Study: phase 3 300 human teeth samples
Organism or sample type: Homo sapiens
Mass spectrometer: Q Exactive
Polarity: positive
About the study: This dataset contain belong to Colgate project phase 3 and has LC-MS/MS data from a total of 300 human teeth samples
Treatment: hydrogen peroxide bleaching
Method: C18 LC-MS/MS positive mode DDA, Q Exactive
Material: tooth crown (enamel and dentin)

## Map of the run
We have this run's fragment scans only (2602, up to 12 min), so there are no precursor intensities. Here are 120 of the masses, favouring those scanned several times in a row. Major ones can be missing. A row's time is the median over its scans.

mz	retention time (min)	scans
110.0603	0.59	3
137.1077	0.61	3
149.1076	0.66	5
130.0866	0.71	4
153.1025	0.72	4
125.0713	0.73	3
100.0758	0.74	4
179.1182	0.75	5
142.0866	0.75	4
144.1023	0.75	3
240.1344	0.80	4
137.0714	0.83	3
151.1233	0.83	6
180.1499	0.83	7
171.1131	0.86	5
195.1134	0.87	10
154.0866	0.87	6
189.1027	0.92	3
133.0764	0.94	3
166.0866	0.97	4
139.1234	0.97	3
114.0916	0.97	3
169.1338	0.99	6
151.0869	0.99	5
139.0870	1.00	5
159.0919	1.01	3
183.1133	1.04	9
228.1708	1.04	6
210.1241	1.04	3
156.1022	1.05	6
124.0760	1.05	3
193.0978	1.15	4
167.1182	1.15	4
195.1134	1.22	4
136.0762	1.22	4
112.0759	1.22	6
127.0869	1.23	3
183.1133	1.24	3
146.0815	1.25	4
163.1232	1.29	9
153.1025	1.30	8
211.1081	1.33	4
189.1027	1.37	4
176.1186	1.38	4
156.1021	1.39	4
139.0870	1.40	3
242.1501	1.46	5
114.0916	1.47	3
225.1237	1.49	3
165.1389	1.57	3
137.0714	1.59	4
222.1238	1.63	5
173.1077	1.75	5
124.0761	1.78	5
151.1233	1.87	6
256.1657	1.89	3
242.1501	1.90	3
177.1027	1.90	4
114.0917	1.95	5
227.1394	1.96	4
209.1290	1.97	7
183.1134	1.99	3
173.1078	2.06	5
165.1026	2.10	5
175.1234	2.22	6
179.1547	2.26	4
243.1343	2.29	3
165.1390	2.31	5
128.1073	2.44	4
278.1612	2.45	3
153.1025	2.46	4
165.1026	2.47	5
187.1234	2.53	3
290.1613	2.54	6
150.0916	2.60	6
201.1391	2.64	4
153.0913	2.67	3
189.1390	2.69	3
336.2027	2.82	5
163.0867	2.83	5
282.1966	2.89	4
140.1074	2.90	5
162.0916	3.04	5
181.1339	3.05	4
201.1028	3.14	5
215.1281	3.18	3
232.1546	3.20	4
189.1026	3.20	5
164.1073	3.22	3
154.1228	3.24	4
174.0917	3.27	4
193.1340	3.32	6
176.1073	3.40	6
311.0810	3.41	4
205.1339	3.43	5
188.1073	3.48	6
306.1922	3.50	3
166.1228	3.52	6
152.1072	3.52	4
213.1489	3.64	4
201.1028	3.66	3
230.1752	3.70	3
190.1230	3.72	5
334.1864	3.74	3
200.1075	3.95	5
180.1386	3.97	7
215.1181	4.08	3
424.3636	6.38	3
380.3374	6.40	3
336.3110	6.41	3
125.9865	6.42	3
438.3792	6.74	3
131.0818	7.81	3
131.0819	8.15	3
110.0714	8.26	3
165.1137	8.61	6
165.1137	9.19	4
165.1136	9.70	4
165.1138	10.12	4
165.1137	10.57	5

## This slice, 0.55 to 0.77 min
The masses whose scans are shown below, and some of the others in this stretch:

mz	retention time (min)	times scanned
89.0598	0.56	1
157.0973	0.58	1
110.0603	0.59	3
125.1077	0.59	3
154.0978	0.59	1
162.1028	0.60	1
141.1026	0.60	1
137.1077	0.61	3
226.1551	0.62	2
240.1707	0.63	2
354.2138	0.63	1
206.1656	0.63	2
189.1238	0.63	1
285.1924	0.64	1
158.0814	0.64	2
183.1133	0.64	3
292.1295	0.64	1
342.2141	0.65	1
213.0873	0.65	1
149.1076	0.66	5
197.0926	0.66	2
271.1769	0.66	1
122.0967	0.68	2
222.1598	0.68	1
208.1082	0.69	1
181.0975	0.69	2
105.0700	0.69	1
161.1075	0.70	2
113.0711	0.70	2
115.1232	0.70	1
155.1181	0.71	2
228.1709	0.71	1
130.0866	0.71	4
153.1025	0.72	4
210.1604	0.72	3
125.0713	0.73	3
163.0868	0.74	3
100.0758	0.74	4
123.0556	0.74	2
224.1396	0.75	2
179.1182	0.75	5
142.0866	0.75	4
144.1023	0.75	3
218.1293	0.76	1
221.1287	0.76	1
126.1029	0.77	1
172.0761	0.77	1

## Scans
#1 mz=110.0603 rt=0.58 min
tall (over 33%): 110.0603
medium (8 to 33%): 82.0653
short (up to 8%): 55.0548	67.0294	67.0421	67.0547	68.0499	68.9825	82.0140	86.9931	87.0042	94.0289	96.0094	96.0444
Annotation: Ion C6H8NO+, likely [M+H]+ of C6H7NO; structure open. This scan alone may not settle the call. Confidence 0.72.
Assigned peaks: 55.0548 C4H7+ (C2HNO lost); 67.0547 C5H7+ (HNCO lost); 68.0499 C4H6N+ (C2H2O lost); 82.0653 C5H8N+ (CO lost); 94.0289 C5H4NO+ (CH4 lost); 96.0444 C5H6NO+ (CH2 lost); 110.0603 C6H8NO+ precursor

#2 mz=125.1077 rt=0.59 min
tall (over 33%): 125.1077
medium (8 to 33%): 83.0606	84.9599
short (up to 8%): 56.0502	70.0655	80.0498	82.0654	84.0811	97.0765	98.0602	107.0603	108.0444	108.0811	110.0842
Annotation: Ion formula probably C7H13N2+. Confidence 0.61.
Assigned peaks: 56.0502 C3H6N+ (C4H7N lost); 70.0655 C4H8N+ (C3H5N lost); 80.0498 C5H6N+ (C2H7N lost); 82.0654 C5H8N+ (C2H5N lost); 83.0606 C4H7N2+ (C3H6 lost); 84.0811 C5H10N+ (C2H3N lost); 97.0765 C5H9N2+ (C2H4 lost); 108.0811 C7H10N+ (NH3 lost); 125.1077 C7H13N2+ precursor

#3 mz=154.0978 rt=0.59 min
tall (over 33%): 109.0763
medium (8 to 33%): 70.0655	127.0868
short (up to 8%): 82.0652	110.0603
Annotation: The ion is C7H12N3O+. Confidence 1.00. Class: Carboxylic acids and derivatives.
Structure candidates for C7H11N3O [M+H]+, most likely first: 0.46 1-(cyanomethyl)pyrrolidine-2-carboxamide, N#CCN1CCCC1C(N)=O; 0.54 something else
Assigned peaks: 70.0655 C4H8N+ (C3H4N2O lost); 109.0763 C6H9N2+ (CH3NO lost); 110.0603 C6H8NO+ (CH4N2 lost); 127.0868 C6H11N2O+ (HCN lost)

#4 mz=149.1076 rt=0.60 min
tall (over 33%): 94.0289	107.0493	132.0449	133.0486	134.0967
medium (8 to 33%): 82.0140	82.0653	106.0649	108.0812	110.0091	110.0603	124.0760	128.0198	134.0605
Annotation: The ion is C9H13N2+. This scan alone may not settle the call. Some main peaks are unassigned, so the spectrum may be mixed.

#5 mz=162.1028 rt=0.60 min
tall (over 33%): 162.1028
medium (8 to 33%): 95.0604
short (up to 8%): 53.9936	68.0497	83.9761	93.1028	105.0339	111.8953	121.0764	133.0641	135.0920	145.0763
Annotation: Ion C9H12N3+, likely [M+H]+ of C9H11N3; structure open. Confidence 0.74.
Assigned peaks: 68.0497 C4H6N+ (C5H6N2 lost); 95.0604 C5H7N2+ (C4H5N lost); 121.0764 C7H9N2+ (C2H3N lost); 133.0641 C7H7N3+•; 135.0920 C8H11N2+ (HCN lost); 145.0763 C9H9N2+ (NH3 lost); 162.1028 C9H12N3+ precursor

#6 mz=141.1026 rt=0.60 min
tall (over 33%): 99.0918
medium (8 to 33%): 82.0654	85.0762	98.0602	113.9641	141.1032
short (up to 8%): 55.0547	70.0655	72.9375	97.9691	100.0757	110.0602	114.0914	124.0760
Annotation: The ion is C7H13N2O+. Possibly formed in the source. Confidence 0.99.
Assigned peaks: 82.0654 C5H8N+ (C2H5NO lost); 85.0762 C4H9N2+ (C3H4O lost); 98.0602 C5H8NO+ (C2H5N lost); 99.0918 C5H11N2+ (C2H2O lost); 100.0757 C5H10NO+ (C2H3N lost); 110.0602 C6H8NO+ (CH5N lost); 114.0914 C6H12NO+ (HCN lost); 124.0760 C7H10NO+ (NH3 lost); 141.1032 C7H13N2O+ precursor

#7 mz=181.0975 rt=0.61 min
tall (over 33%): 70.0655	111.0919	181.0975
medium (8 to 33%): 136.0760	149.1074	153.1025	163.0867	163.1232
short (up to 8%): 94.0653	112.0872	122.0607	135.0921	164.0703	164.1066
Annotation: The ion is C9H13N2O2+. Confidence 0.99.
Assigned peaks: 70.0655 C4H8N+; 94.0653 C6H8N+ (C3H5NO2 lost); 111.0919 C6H11N2+ (C3H2O2 lost); 122.0607 C7H8NO+ (C2H5NO lost); 135.0921 C8H11N2+ (CH2O2 lost); 136.0760 C8H10NO+ (CH3NO lost); 153.1025 C8H13N2O+ (CO lost); 163.0867 C9H11N2O+ (H2O lost); 164.0703 C9H10NO2+ (NH3 lost); 181.0975 C9H13N2O2+ precursor

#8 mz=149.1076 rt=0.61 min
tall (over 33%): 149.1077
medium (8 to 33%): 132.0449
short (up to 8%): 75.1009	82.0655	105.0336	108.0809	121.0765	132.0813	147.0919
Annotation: Ion formula probably C9H13N2+.

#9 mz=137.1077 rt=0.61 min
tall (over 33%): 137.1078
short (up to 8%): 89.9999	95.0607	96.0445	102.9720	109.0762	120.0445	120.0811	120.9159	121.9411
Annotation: Ion C8H13N2+, likely [M+H]+ of C8H12N2; structure open.

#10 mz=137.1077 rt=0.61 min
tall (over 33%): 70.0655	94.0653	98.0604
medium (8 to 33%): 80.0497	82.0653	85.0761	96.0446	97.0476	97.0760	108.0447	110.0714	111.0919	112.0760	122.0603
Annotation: Ion formula probably C8H13N2+. Confidence 0.78.
Assigned peaks: 70.0655 C4H8N+ (C4H5N lost); 80.0497 C5H6N+ (C3H7N lost); 82.0653 C5H8N+ (C3H5N lost); 85.0761 C4H9N2+ (C4H4 lost); 94.0653 C6H8N+ (C2H5N lost); 97.0760 C5H9N2+ (C3H4 lost); 111.0919 C6H11N2+ (C2H2 lost)

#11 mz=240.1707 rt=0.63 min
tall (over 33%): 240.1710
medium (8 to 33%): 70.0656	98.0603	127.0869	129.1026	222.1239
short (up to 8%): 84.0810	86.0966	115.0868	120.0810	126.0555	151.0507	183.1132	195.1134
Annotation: Ion formula probably C12H22N3O2+. Confidence 0.69.
Assigned peaks: 70.0656 C4H8N+; 84.0810 C5H10N+; 86.0966 C5H12N+; 98.0603 C5H8NO+; 115.0868 C5H11N2O+; 120.0810 C8H10N+; 126.0555 C6H8NO2+; 127.0869 C6H11N2O+; 129.1026 C6H13N2O+; 183.1132 C9H15N2O2+ (C3H7N lost); 195.1134 C10H15N2O2+ (C2H7N lost); 240.1710 C12H22N3O2+ precursor

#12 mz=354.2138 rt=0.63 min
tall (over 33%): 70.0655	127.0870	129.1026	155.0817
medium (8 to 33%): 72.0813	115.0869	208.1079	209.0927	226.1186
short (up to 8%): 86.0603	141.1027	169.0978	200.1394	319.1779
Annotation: Ion C16H28N5O4+, likely [M+H]+ of C16H27N5O4; structure open. Confidence 0.96.
Structure candidates for C16H27N5O4 [M+H]+, most likely first: 0.09 CC(NC(=O)C1CCCN1C(=O)CN)C(=O)NCC(=O)N1CCCC1 (in silico); 0.03 CNC(=O)C1CCCN1C(=O)C(C)NC(=O)C1CCCN1C(=O)CN (in silico); 0.88 something else
Assigned peaks: 70.0655 C4H8N+; 72.0813 C4H10N+; 86.0603 C4H8NO+; 115.0869 C5H11N2O+; 127.0870 C6H11N2O+; 129.1026 C6H13N2O+; 141.1027 C7H13N2O+; 155.0817 C7H11N2O2+; 169.0978 C8H13N2O2+; 200.1394 C9H18N3O2+; 208.1079 C10H14N3O2+; 209.0927 C10H13N2O3+; 226.1186 C10H16N3O3+; 319.1779 C16H23N4O3+ (H2O + NH3 lost)

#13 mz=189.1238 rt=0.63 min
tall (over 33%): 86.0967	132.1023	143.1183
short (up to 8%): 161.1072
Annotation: Ion C8H17N2O3+, likely [M+H]+ of C8H16N2O3; structure open. Confidence 0.98.
Structure candidates for C8H16N2O3 [M+H]+, most likely first: 0.16 Gly-Ile, CCC(C)C(NC(=O)CN)C(=O)O; 0.12 Gly-Leu, CC(C)CC(NC(=O)CN)C(=O)O; 0.72 something else
Assigned peaks: 86.0967 C5H12N+; 132.1023 C6H14NO2+ (C2H3NO lost); 143.1183 C7H15N2O+ (CH2O2 lost)

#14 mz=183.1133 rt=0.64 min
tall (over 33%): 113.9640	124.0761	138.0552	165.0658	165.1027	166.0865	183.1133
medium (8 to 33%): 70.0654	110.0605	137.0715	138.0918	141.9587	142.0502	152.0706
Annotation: Ion formula probably C9H15N2O2+. Confidence 0.82.
Assigned peaks: 70.0654 C4H8N+; 110.0605 C6H8NO+ (C3H7NO lost); 124.0761 C7H10NO+ (C2H5NO lost); 137.0715 C7H9N2O+ (C2H6O lost); 138.0552 C7H8NO2+ (C2H7N lost); 138.0918 C8H12NO+ (CH3NO lost); 152.0706 C8H10NO2+ (CH5N lost); 165.1027 C9H13N2O+ (H2O lost); 166.0865 C9H12NO2+ (NH3 lost); 183.1133 C9H15N2O2+ precursor

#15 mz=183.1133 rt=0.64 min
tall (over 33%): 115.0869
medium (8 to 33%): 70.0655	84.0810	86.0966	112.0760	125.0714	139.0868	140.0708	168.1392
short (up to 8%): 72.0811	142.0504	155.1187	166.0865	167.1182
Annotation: Ion C9H15N2O2+, likely [M+H]+ of C9H14N2O2; structure open. Confidence 0.75.
Assigned peaks: 70.0655 C4H8N+; 72.0811 C4H10N+; 84.0810 C5H10N+ (C4H5NO2 lost); 86.0966 C5H12N+ (C4H3NO2 lost); 112.0760 C6H10NO+ (C3H5NO lost); 115.0869 C5H11N2O+ (C4H4O lost); 125.0714 C6H9N2O+ (C3H6O lost); 139.0868 C7H11N2O+ (C2H4O lost); 140.0708 C7H10NO2+ (C2H5N lost); 155.1187 C8H15N2O+ (CO lost); 166.0865 C9H12NO2+ (NH3 lost)

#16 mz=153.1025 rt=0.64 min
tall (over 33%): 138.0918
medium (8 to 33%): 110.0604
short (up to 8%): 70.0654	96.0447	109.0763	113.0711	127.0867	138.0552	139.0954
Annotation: The ion is C8H13N2O+.

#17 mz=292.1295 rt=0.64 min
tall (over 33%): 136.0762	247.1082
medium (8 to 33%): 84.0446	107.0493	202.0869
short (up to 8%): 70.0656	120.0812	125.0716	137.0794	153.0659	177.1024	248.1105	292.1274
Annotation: Ion formula probably C14H18N3O4+. Confidence 0.76.
Assigned peaks: 70.0656 C4H8N+; 84.0446 C4H6NO+; 107.0493 C7H7O+; 136.0762 C8H10NO+; 153.0659 C7H9N2O2+; 177.1024 C10H13N2O+; 202.0869 C12H12NO2+ (C2H6N2O2 lost); 247.1082 C13H15N2O3+ (CH3NO lost); 292.1274 C14H18N3O4+ precursor

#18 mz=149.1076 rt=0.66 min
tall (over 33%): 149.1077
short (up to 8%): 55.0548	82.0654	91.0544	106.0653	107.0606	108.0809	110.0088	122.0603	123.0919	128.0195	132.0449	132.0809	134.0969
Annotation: The ion is C9H13N2+. Confidence 0.95.
Assigned peaks: 55.0548 C4H7+ (C5H6N2 lost); 82.0654 C5H8N+ (C4H5N lost); 91.0544 C7H7+ (C2H6N2 lost); 106.0653 C7H8N+ (C2H5N lost); 107.0606 C6H7N2+ (C3H6 lost); 108.0809 C7H10N+ (C2H3N lost); 123.0919 C7H11N2+ (C2H2 lost); 132.0809 C9H10N+ (NH3 lost); 149.1077 C9H13N2+ precursor

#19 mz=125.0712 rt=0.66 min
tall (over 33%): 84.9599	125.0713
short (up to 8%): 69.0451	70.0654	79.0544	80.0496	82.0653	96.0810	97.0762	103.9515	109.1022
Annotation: Ion formula probably C6H9N2O+.

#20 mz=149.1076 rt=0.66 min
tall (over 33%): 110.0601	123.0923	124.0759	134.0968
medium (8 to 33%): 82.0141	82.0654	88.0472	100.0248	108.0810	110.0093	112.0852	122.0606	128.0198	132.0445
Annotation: The ion is C9H13N2+.

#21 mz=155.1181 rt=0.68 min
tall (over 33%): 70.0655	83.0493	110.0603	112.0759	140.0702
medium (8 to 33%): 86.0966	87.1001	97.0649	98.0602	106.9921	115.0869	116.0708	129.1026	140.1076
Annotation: The ion is C8H15N2O+. Confidence 0.99.
Assigned peaks: 70.0655 C4H8N+ (C4H7NO lost); 83.0493 C5H7O+ (C3H8N2 lost); 86.0966 C5H12N+ (C3H3NO lost); 97.0649 C6H9O+ (C2H6N2 lost); 98.0602 C5H8NO+ (C3H7N lost); 110.0603 C6H8NO+ (C2H7N lost); 112.0759 C6H10NO+ (C2H5N lost); 115.0869 C5H11N2O+ (C3H4 lost); 129.1026 C6H13N2O+ (C2H2 lost)

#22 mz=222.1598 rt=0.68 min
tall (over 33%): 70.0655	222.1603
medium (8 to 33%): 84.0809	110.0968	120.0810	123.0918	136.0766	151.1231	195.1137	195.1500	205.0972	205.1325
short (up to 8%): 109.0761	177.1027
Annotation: The ion is C12H20N3O+. Confidence 0.90.
Assigned peaks: 70.0655 C4H8N+; 84.0809 C5H10N+; 109.0761 C6H9N2+; 110.0968 C7H12N+; 120.0810 C8H10N+; 123.0918 C7H11N2+ (C5H9NO lost); 136.0766 C8H10NO+ (C4H10N2 lost); 151.1231 C9H15N2+ (C3H5NO lost); 177.1027 C10H13N2O+ (C2H7N lost); 195.1500 C11H19N2O+ (HCN lost); 222.1603 C12H20N3O+ precursor

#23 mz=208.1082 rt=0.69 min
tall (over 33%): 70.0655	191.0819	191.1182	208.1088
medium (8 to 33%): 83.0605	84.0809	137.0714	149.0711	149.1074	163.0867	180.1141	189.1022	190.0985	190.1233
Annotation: The ion is C10H14N3O2+. Confidence 0.99.
Assigned peaks: 70.0655 C4H8N+; 83.0605 C4H7N2+; 84.0809 C5H10N+; 137.0714 C7H9N2O+ (C3H5NO lost); 149.0711 C8H9N2O+ (C2H5NO lost); 149.1074 C9H13N2+ (CHNO2 lost); 163.0867 C9H11N2O+ (CH3NO lost); 180.1141 C9H14N3O+ (CO lost); 190.0985 C10H12N3O+ (H2O lost); 191.0819 C10H11N2O2+ (NH3 lost); 208.1088 C10H14N3O2+ precursor

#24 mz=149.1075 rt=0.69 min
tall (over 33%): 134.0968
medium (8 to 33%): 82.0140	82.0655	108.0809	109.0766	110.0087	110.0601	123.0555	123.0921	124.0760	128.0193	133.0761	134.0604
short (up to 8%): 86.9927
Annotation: The ion is C9H13N2+.

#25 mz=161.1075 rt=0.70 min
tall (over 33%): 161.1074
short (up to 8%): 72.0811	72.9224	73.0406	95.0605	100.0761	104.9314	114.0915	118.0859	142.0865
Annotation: The ion is C10H13N2+. This scan alone may not settle the call.

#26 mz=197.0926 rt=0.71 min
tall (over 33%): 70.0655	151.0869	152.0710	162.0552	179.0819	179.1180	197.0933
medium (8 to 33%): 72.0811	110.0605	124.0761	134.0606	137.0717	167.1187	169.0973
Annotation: The ion is C9H13N2O3+. Confidence 0.91.
Assigned peaks: 70.0655 C4H8N+; 72.0811 C4H10N+; 110.0605 C6H8NO+ (C3H5NO2 lost); 124.0761 C7H10NO+ (C2H3NO2 lost); 134.0606 C8H8NO+ (CH5NO2 lost); 137.0717 C7H9N2O+ (C2H4O2 lost); 151.0869 C8H11N2O+ (CH2O2 lost); 152.0710 C8H10NO2+ (CH3NO lost); 162.0552 C9H8NO2+ (H2O + NH3 lost); 169.0973 C8H13N2O2+ (CO lost); 179.0819 C9H11N2O2+ (H2O lost); 197.0933 C9H13N2O3+ precursor

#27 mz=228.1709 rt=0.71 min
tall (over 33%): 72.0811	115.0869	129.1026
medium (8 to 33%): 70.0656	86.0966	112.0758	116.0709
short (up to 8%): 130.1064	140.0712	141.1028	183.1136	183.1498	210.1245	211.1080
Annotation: Ion formula probably C11H22N3O2+. Confidence 0.87.
Assigned peaks: 70.0656 C4H8N+; 72.0811 C4H10N+; 86.0966 C5H12N+; 112.0758 C6H10NO+; 115.0869 C5H11N2O+; 116.0709 C5H10NO2+; 129.1026 C6H13N2O+ (C5H9NO lost); 183.1136 C9H15N2O2+ (C2H7N lost); 183.1498 C10H19N2O+ (CH3NO lost)

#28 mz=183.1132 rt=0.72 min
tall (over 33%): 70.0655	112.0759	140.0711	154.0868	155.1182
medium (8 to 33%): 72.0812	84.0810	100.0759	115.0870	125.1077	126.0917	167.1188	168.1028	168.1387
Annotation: Ion formula probably C9H15N2O2+. Confidence 0.76.
Assigned peaks: 70.0655 C4H8N+; 72.0812 C4H10N+; 84.0810 C5H10N+ (C4H5NO2 lost); 100.0759 C5H10NO+ (C4H5NO lost); 112.0759 C6H10NO+ (C3H5NO lost); 115.0870 C5H11N2O+ (C4H4O lost); 125.1077 C7H13N2+ (C2H2O2 lost); 126.0917 C7H12NO+ (C2H3NO lost); 140.0711 C7H10NO2+ (C2H5N lost); 154.0868 C8H12NO2+ (CH3N lost); 155.1182 C8H15N2O+ (CO lost)

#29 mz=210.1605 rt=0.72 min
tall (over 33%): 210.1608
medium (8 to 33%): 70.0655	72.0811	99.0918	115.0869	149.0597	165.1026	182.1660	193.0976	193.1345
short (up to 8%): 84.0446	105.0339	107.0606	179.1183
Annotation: Ion formula probably C11H20N3O+. This scan alone may not settle the call. Confidence 0.89.
Assigned peaks: 70.0655 C4H8N+; 72.0811 C4H10N+; 84.0446 C4H6NO+; 99.0918 C5H11N2+; 105.0339 C7H5O+; 107.0606 C6H7N2+; 115.0869 C5H11N2O+ (C6H9N lost); 165.1026 C9H13N2O+ (C2H7N lost); 179.1183 C10H15N2O+ (CH5N lost); 182.1660 C10H20N3+ (CO lost); 193.1345 C11H17N2O+ (NH3 lost); 210.1608 C11H20N3O+ precursor

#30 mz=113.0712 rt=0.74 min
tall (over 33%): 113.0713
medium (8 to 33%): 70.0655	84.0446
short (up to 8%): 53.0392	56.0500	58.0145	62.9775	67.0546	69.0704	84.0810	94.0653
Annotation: Ion C5H9N2O+, likely [M+H]+ of C5H8N2O; structure open. Confidence 0.89.
Structure candidates for C5H8N2O [M+H]+, most likely first: 0.12 4-methyl-5,6-dihydro-1H-pyrimidin-2-one, CC1=NC(=O)NCC1; 0.88 something else
Assigned peaks: 53.0392 C4H5+ (CH4N2O lost); 56.0500 C3H6N+ (C2H3NO lost); 70.0655 C4H8N+ (HNCO lost); 84.0446 C4H6NO+ (CH3N lost); 113.0713 C5H9N2O+ precursor

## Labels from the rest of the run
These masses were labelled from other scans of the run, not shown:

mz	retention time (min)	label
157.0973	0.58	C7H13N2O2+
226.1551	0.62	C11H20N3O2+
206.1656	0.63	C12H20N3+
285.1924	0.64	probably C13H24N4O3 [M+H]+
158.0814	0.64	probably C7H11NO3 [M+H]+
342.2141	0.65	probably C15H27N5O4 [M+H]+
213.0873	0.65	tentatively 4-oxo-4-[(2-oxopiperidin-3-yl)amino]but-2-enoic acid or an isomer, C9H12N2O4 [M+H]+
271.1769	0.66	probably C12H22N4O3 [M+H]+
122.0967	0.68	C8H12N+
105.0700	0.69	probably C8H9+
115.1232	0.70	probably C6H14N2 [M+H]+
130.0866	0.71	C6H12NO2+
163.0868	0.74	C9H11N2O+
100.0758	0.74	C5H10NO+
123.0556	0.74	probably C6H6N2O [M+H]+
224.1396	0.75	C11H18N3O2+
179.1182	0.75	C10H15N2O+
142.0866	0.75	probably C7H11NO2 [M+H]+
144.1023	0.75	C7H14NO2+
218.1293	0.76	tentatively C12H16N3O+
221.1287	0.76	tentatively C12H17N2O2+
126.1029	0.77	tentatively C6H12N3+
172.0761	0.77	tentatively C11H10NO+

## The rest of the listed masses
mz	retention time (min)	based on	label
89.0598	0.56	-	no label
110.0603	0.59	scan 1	probably C6H7NO [M+H]+
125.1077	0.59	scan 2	tentatively C7H13N2+
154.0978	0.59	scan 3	C7H12N3O+
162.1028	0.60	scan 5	probably C9H11N3 [M+H]+
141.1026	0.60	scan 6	C7H13N2O+
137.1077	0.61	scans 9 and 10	probably C8H12N2 [M+H]+
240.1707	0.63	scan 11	tentatively C12H22N3O2+
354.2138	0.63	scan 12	probably C16H27N5O4 [M+H]+
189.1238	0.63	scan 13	probably C8H16N2O3 [M+H]+
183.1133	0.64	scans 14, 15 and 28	probably C9H14N2O2 [M+H]+
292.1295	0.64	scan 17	tentatively C14H18N3O4+
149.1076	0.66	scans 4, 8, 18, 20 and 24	probably C9H13N2+ (the spectrum may be mixed)
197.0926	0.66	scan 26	C9H13N2O3+
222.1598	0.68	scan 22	C12H20N3O+
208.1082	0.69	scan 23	C10H14N3O2+
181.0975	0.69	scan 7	C9H13N2O2+
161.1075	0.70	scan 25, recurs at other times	probably C10H13N2+ (perhaps background, or a peak's tail)
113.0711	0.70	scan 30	probably C5H8N2O [M+H]+
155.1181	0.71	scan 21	C8H15N2O+
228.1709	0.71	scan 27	tentatively C11H22N3O2+
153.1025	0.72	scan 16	probably C8H13N2O+
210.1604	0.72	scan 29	tentatively C11H20N3O+
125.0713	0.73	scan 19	tentatively C6H9N2O+